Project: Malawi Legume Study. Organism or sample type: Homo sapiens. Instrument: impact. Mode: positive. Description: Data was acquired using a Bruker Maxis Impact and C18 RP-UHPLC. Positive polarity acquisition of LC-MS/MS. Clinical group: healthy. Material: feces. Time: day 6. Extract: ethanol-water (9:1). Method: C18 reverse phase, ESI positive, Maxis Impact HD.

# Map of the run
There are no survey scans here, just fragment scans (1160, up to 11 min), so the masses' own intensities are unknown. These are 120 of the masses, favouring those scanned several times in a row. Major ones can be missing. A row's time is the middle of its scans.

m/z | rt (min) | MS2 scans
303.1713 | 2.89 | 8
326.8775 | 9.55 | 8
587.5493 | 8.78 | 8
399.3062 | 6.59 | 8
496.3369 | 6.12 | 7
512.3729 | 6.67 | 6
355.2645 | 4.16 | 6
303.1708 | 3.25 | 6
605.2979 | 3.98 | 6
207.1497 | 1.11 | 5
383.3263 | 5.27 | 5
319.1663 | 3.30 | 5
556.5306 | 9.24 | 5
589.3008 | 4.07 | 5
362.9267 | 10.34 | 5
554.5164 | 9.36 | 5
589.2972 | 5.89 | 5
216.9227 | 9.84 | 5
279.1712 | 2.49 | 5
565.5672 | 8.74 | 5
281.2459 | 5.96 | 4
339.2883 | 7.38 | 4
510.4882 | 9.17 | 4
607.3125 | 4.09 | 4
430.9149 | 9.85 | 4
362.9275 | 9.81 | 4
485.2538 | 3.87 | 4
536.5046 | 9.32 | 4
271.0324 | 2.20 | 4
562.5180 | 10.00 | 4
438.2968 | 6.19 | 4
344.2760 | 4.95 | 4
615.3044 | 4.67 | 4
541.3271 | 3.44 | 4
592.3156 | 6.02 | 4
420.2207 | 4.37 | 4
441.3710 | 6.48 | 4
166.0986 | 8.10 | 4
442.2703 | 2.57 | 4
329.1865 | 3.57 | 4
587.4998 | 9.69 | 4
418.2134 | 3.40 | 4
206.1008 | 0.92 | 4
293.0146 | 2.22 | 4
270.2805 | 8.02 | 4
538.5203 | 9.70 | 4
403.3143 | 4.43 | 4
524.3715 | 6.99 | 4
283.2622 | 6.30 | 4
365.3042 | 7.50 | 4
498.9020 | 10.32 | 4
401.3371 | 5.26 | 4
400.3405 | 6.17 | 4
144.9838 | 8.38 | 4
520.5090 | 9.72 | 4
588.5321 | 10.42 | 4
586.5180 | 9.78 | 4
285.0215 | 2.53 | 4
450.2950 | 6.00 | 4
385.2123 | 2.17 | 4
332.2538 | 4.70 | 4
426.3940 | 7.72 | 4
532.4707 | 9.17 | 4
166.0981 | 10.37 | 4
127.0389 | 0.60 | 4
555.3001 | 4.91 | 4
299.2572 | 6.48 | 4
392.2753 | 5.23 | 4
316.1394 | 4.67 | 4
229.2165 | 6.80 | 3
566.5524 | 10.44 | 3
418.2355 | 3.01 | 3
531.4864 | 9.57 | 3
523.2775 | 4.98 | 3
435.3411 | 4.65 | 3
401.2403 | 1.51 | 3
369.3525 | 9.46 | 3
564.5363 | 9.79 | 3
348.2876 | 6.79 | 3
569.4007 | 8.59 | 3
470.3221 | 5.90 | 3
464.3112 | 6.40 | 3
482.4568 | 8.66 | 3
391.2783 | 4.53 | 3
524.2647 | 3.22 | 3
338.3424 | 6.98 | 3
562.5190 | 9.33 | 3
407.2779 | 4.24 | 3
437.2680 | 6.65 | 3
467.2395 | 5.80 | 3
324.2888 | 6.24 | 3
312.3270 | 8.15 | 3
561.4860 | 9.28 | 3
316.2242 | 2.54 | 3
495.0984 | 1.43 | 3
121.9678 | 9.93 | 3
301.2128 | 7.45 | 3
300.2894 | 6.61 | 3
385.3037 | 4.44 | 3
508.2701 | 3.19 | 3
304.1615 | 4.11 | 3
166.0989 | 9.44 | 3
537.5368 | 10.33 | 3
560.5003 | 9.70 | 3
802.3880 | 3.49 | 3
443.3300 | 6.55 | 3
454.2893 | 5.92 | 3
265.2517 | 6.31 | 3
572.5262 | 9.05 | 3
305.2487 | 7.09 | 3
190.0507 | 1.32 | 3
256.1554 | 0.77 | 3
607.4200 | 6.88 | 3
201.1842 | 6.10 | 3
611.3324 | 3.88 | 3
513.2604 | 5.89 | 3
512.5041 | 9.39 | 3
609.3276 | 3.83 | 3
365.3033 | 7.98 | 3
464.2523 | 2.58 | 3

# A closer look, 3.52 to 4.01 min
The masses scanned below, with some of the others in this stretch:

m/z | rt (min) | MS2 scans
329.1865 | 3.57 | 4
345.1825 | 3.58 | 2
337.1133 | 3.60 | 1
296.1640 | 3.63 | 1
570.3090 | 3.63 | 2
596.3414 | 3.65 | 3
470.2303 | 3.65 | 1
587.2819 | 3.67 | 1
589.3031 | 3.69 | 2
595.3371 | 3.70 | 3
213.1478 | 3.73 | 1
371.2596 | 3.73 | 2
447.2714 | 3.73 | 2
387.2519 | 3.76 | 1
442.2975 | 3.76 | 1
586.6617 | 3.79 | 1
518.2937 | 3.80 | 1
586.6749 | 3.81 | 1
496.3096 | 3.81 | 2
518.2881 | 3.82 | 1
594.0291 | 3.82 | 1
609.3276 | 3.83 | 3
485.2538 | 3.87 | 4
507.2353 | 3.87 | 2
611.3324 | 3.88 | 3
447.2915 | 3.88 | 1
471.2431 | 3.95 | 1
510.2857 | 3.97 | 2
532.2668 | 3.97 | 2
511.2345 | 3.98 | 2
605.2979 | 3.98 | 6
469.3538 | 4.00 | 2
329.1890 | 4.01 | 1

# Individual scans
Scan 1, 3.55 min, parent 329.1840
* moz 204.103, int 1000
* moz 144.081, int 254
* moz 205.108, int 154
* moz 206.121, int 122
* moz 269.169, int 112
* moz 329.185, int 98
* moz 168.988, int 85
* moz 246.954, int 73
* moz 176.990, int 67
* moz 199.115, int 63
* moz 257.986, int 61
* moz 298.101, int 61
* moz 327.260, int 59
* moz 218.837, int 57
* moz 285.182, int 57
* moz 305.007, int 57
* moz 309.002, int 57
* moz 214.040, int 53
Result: Ion formula probably C19H25N2O3+. This scan alone may not settle the call.
Annotated peaks: m/z 329.185 C19H25N2O3+ precursor; m/z 204.103 C12H14NO2+; m/z 144.081 C10H10N+

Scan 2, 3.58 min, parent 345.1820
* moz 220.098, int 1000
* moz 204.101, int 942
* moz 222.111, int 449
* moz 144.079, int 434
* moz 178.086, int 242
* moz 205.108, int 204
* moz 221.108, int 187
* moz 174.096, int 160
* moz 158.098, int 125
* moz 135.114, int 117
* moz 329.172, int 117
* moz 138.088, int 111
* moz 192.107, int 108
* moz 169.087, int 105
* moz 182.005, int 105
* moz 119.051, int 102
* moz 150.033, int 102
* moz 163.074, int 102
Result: Likely formula C19H24N2O4 ([M+H]+, ion C19H25N2O4+).
Annotated peaks: m/z 220.098 C12H14NO3+; m/z 204.101 C12H14NO2+; m/z 178.086 C10H12NO2+; m/z 169.087 C9H13O3+; m/z 135.114 C5H15N2O2+

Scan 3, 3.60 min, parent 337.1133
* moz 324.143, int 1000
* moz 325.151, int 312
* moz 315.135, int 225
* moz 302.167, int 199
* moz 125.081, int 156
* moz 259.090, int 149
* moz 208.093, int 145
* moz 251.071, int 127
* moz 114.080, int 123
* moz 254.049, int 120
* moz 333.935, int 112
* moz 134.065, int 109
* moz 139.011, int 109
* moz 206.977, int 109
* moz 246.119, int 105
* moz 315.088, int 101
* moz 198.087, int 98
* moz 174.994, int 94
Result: Unassigned.

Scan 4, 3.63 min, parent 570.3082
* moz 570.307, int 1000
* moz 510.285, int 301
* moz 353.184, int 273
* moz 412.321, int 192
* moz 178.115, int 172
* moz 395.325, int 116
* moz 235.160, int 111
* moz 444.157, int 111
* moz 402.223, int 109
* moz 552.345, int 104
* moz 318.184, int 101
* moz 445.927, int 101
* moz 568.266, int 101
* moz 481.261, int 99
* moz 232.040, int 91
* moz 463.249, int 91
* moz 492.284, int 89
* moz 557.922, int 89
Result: Ion formula probably C29H48NO8S+. This scan alone may not settle the call.
Annotated peaks: m/z 570.307 C29H48NO8S+ precursor; m/z 510.285 C27H44NO6S+; m/z 481.261 C26H41O6S+; m/z 463.249 C26H39O5S+; m/z 412.321 C27H42NO2+

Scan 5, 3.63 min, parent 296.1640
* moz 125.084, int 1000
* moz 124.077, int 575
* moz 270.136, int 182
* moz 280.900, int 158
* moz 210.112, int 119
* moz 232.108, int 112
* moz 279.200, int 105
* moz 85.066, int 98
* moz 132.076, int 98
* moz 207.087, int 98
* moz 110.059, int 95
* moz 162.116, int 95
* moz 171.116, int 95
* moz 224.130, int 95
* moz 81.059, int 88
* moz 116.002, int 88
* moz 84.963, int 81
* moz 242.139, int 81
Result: Fragments with one fitting formula: 124.077 C7H10NO+, 85.066 C5H9O+.

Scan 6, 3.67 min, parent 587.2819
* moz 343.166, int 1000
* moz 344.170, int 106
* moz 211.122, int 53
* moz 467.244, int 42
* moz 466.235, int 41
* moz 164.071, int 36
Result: Likely formula C33H38N4O6 ([M+H]+, ion C33H39N4O6+).
Ranked candidates for C33H38N4O6 [M+H]+: C=CC1=C(C)C(Cc2[nH]c(C=C3N=C(CC4NC(=O)C(C)=C4C=C)C(C)=C3CCC(=O)O)c(CCC(=O)O)c2C)NC1=O (in silico): 12%; none of these: 88%
Annotated peaks: m/z 343.166 C19H23N2O4+; m/z 211.122 C14H15N2+

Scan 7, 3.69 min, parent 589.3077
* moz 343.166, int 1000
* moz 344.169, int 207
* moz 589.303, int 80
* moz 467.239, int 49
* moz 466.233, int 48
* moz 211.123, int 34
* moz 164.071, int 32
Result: [M+H]+ of C33H40N4O6; best candidate, uncertain: C=CC1=C(C)C(CC2=NC(=Cc3[nH]c(CC4NC(=O)C(C)=C4CC)c(C)c3CCC(=O)O)C(CCC(=O)O)=C2C)NC1=O.
Ranked candidates for C33H40N4O6 [M+H]+: C=CC1=C(C)C(CC2=NC(=Cc3[nH]c(CC4NC(=O)C(C)=C4CC)c(C)c3CCC(=O)O)C(CCC(=O)O)=C2C)NC1=O: 59%; none of these: 41%
Annotated peaks: m/z 589.303 C33H41N4O6+ precursor; m/z 466.233 C26H32N3O5+; m/z 343.166 C19H23N2O4+

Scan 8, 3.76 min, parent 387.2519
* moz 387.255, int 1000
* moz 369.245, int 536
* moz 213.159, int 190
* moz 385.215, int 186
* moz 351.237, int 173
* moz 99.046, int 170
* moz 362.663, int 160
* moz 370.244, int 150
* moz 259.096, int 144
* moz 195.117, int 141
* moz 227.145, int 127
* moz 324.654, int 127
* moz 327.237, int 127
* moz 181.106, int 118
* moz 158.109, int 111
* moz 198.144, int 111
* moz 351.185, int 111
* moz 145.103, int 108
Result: Ion formula probably C24H35O4+.

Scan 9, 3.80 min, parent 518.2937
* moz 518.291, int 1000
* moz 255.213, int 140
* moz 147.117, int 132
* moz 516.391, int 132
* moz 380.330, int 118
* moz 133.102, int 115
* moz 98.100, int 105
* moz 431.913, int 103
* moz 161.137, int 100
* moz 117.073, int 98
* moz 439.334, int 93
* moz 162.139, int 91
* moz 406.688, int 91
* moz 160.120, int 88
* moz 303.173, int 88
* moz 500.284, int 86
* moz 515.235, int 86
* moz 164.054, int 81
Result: Ion formula probably C27H45NNaO5S+. Another ion of the same compound would help confirm this.

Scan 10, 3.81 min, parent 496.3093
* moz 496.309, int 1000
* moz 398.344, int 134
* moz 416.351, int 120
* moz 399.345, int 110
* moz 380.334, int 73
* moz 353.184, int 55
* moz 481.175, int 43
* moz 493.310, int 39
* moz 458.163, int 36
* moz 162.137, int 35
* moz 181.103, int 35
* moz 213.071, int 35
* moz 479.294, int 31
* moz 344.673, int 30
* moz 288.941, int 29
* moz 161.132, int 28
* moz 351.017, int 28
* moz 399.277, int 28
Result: Ion formula probably C27H46NO5S+.

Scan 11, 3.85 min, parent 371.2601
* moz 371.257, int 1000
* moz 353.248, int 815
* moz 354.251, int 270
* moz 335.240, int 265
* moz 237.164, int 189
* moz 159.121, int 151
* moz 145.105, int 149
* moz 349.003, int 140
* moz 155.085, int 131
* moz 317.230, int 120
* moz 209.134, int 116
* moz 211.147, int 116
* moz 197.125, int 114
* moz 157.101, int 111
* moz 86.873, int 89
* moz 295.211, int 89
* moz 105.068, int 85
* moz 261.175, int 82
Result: Ion formula probably C24H35O3+.

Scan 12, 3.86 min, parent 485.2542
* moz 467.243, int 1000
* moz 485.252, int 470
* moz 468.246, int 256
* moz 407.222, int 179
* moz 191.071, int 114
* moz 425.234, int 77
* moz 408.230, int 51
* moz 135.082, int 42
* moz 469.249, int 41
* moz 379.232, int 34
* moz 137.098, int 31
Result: Ion formula probably C28H37O7+. This scan alone may not settle the call.
Annotated peaks: m/z 485.252 C28H37O7+ precursor; m/z 467.243 C28H35O6+; m/z 425.234 C26H33O5+; m/z 407.222 C26H31O4+; m/z 191.071 C11H11O3+

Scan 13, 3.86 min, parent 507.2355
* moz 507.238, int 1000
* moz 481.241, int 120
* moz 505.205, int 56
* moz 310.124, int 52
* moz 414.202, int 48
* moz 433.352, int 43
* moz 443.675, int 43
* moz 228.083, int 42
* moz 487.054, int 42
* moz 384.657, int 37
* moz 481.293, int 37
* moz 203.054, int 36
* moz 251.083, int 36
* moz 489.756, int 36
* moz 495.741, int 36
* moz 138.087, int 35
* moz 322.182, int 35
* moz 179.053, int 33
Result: Ion formula probably C28H36NaO7+. Another ion of the same compound would help confirm this.

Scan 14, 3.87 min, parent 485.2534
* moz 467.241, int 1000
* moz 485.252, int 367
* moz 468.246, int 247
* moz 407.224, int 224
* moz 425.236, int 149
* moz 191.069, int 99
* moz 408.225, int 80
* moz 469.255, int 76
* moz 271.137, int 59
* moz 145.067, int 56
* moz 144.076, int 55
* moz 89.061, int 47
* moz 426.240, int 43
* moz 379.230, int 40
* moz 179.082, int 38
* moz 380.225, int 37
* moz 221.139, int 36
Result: Ion formula probably C28H37O7+. This scan alone may not settle the call.
Annotated peaks: m/z 485.252 C28H37O7+ precursor; m/z 467.241 C28H35O6+; m/z 425.236 C26H33O5+; m/z 407.224 C26H31O4+; m/z 379.230 C25H31O3+; m/z 191.069 C11H11O3+

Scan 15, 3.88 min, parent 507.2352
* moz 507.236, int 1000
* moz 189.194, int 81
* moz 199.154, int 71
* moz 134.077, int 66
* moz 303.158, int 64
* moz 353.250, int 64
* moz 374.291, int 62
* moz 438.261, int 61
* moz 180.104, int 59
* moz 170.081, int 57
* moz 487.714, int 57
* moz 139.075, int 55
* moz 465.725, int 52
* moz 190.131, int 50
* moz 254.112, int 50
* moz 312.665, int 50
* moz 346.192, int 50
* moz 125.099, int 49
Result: Ion formula probably C28H36NaO7+. Another ion of the same compound would help confirm this.

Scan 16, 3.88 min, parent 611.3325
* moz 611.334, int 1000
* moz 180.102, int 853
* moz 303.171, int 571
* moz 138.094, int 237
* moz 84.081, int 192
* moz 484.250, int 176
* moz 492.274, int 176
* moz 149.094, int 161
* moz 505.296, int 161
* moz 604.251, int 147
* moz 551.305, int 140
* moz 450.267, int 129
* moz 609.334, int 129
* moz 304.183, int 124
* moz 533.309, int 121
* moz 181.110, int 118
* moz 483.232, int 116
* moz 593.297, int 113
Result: Fragments with one fitting formula: 84.081 C5H10N+.

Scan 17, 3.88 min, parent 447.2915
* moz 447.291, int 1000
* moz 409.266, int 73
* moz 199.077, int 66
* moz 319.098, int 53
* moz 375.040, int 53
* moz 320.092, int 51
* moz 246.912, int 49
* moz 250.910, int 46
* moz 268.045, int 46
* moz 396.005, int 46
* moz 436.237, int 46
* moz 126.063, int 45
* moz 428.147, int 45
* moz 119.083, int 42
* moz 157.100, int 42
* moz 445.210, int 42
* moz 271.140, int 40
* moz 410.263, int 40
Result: Ion formula probably C21H44NaO8+. Another ion of the same compound would help confirm this.

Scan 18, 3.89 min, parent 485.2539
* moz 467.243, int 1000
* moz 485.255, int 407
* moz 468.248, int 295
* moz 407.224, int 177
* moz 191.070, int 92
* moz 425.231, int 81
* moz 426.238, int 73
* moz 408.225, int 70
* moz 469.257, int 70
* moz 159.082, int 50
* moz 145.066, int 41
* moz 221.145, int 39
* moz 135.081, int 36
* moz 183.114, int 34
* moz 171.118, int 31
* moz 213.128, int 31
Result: Ion formula probably C28H37O7+. This scan alone may not settle the call.
Annotated peaks: m/z 485.255 C28H37O7+ precursor; m/z 467.243 C28H35O6+; m/z 425.231 C26H33O5+; m/z 407.224 C26H31O4+; m/z 191.070 C11H11O3+; m/z 159.082 C11H11O+; m/z 145.066 C10H9O+

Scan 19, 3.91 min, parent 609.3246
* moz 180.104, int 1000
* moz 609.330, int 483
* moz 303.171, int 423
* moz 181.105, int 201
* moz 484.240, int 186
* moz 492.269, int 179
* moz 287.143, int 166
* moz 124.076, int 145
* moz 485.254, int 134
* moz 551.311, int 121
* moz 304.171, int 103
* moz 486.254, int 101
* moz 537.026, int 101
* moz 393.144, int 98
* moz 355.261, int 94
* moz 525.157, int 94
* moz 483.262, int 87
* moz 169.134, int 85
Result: Ion formula probably C33H45N4O7+. This scan alone may not settle the call.

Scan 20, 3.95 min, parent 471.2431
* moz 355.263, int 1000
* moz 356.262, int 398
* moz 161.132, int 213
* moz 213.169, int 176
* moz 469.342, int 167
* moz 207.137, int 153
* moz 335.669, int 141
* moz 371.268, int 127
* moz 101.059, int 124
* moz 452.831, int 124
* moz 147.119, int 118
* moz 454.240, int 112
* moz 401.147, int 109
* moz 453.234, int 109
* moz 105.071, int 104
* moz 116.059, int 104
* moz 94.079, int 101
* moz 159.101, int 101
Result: Ion formula probably C24H39O7S+. This scan alone may not settle the call. Some main peaks are unassigned, so the spectrum may be mixed.

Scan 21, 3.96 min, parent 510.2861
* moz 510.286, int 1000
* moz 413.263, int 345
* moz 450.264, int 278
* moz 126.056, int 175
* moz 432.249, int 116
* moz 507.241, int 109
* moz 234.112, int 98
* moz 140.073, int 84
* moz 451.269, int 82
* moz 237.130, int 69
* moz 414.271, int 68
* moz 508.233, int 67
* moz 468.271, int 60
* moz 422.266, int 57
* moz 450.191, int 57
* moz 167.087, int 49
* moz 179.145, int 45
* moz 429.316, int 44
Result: Losses from the precursor: C2H4O2 to 450.264. Fragments with one fitting formula: 126.056 C6H8NO2+.

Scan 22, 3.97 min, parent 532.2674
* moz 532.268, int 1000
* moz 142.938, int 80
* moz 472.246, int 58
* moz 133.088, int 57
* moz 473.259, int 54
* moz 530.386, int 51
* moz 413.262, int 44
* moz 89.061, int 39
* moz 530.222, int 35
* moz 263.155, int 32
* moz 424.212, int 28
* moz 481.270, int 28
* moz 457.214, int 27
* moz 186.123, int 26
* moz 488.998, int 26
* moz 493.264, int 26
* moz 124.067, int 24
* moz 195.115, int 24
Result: Losses from the precursor: C2H4O2 to 472.246. Fragments with one fitting formula: 89.061 C4H9O2+.

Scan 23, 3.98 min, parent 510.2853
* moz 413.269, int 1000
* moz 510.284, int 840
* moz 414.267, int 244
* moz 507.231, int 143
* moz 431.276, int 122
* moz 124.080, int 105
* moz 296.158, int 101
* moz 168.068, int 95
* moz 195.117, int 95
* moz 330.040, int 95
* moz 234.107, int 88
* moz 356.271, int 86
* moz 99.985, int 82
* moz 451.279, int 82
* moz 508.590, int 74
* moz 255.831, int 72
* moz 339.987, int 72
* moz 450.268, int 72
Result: Not annotated.

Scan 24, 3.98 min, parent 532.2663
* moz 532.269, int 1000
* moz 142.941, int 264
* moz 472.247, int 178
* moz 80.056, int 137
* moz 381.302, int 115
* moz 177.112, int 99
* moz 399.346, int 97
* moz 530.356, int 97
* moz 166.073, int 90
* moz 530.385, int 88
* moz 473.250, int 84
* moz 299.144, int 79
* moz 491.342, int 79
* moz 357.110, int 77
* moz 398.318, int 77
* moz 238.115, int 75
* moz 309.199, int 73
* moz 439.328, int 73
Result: Losses from the precursor: C2H4O2 to 472.247.

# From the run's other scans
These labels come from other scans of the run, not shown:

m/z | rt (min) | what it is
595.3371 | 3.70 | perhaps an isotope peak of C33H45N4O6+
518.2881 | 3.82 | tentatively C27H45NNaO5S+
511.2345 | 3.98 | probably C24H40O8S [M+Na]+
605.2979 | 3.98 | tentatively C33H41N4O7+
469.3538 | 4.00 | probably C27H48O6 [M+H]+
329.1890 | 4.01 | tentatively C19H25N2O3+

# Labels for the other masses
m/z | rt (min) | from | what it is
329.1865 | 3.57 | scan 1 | tentatively C19H25N2O3+
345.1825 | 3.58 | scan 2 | probably C19H24N2O4 [M+H]+
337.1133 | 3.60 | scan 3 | unlabelled
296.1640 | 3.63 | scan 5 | unlabelled
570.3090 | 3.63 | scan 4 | tentatively C29H48NO8S+
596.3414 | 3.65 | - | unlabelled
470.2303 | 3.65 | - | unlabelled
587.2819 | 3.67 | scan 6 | probably C33H38N4O6 [M+H]+
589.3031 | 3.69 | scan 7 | tentatively C=CC1=C(C)C(CC2=NC(=Cc3[nH]c(CC4NC(=O)C(C)=C4CC)c(C)c3CCC(=O)O)C(CCC(=O)O)=C2C)NC1=O, C33H40N4O6 [M+H]+
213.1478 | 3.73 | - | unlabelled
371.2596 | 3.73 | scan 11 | tentatively C24H35O3+
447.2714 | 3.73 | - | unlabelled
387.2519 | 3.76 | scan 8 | tentatively C24H35O4+
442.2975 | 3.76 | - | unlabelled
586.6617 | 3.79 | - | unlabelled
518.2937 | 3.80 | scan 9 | tentatively C27H45NNaO5S+
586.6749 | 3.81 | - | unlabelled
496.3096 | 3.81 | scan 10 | tentatively C27H46NO5S+
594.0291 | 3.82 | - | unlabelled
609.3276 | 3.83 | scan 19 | tentatively C33H45N4O7+
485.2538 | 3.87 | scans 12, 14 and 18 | tentatively C28H37O7+
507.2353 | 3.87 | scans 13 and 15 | tentatively C28H36NaO7+
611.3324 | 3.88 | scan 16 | unlabelled
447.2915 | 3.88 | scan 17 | tentatively C21H44NaO8+
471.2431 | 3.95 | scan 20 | tentatively C24H39O7S+ (the spectrum may be mixed)
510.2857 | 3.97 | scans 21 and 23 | unlabelled
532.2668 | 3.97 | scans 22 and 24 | unlabelled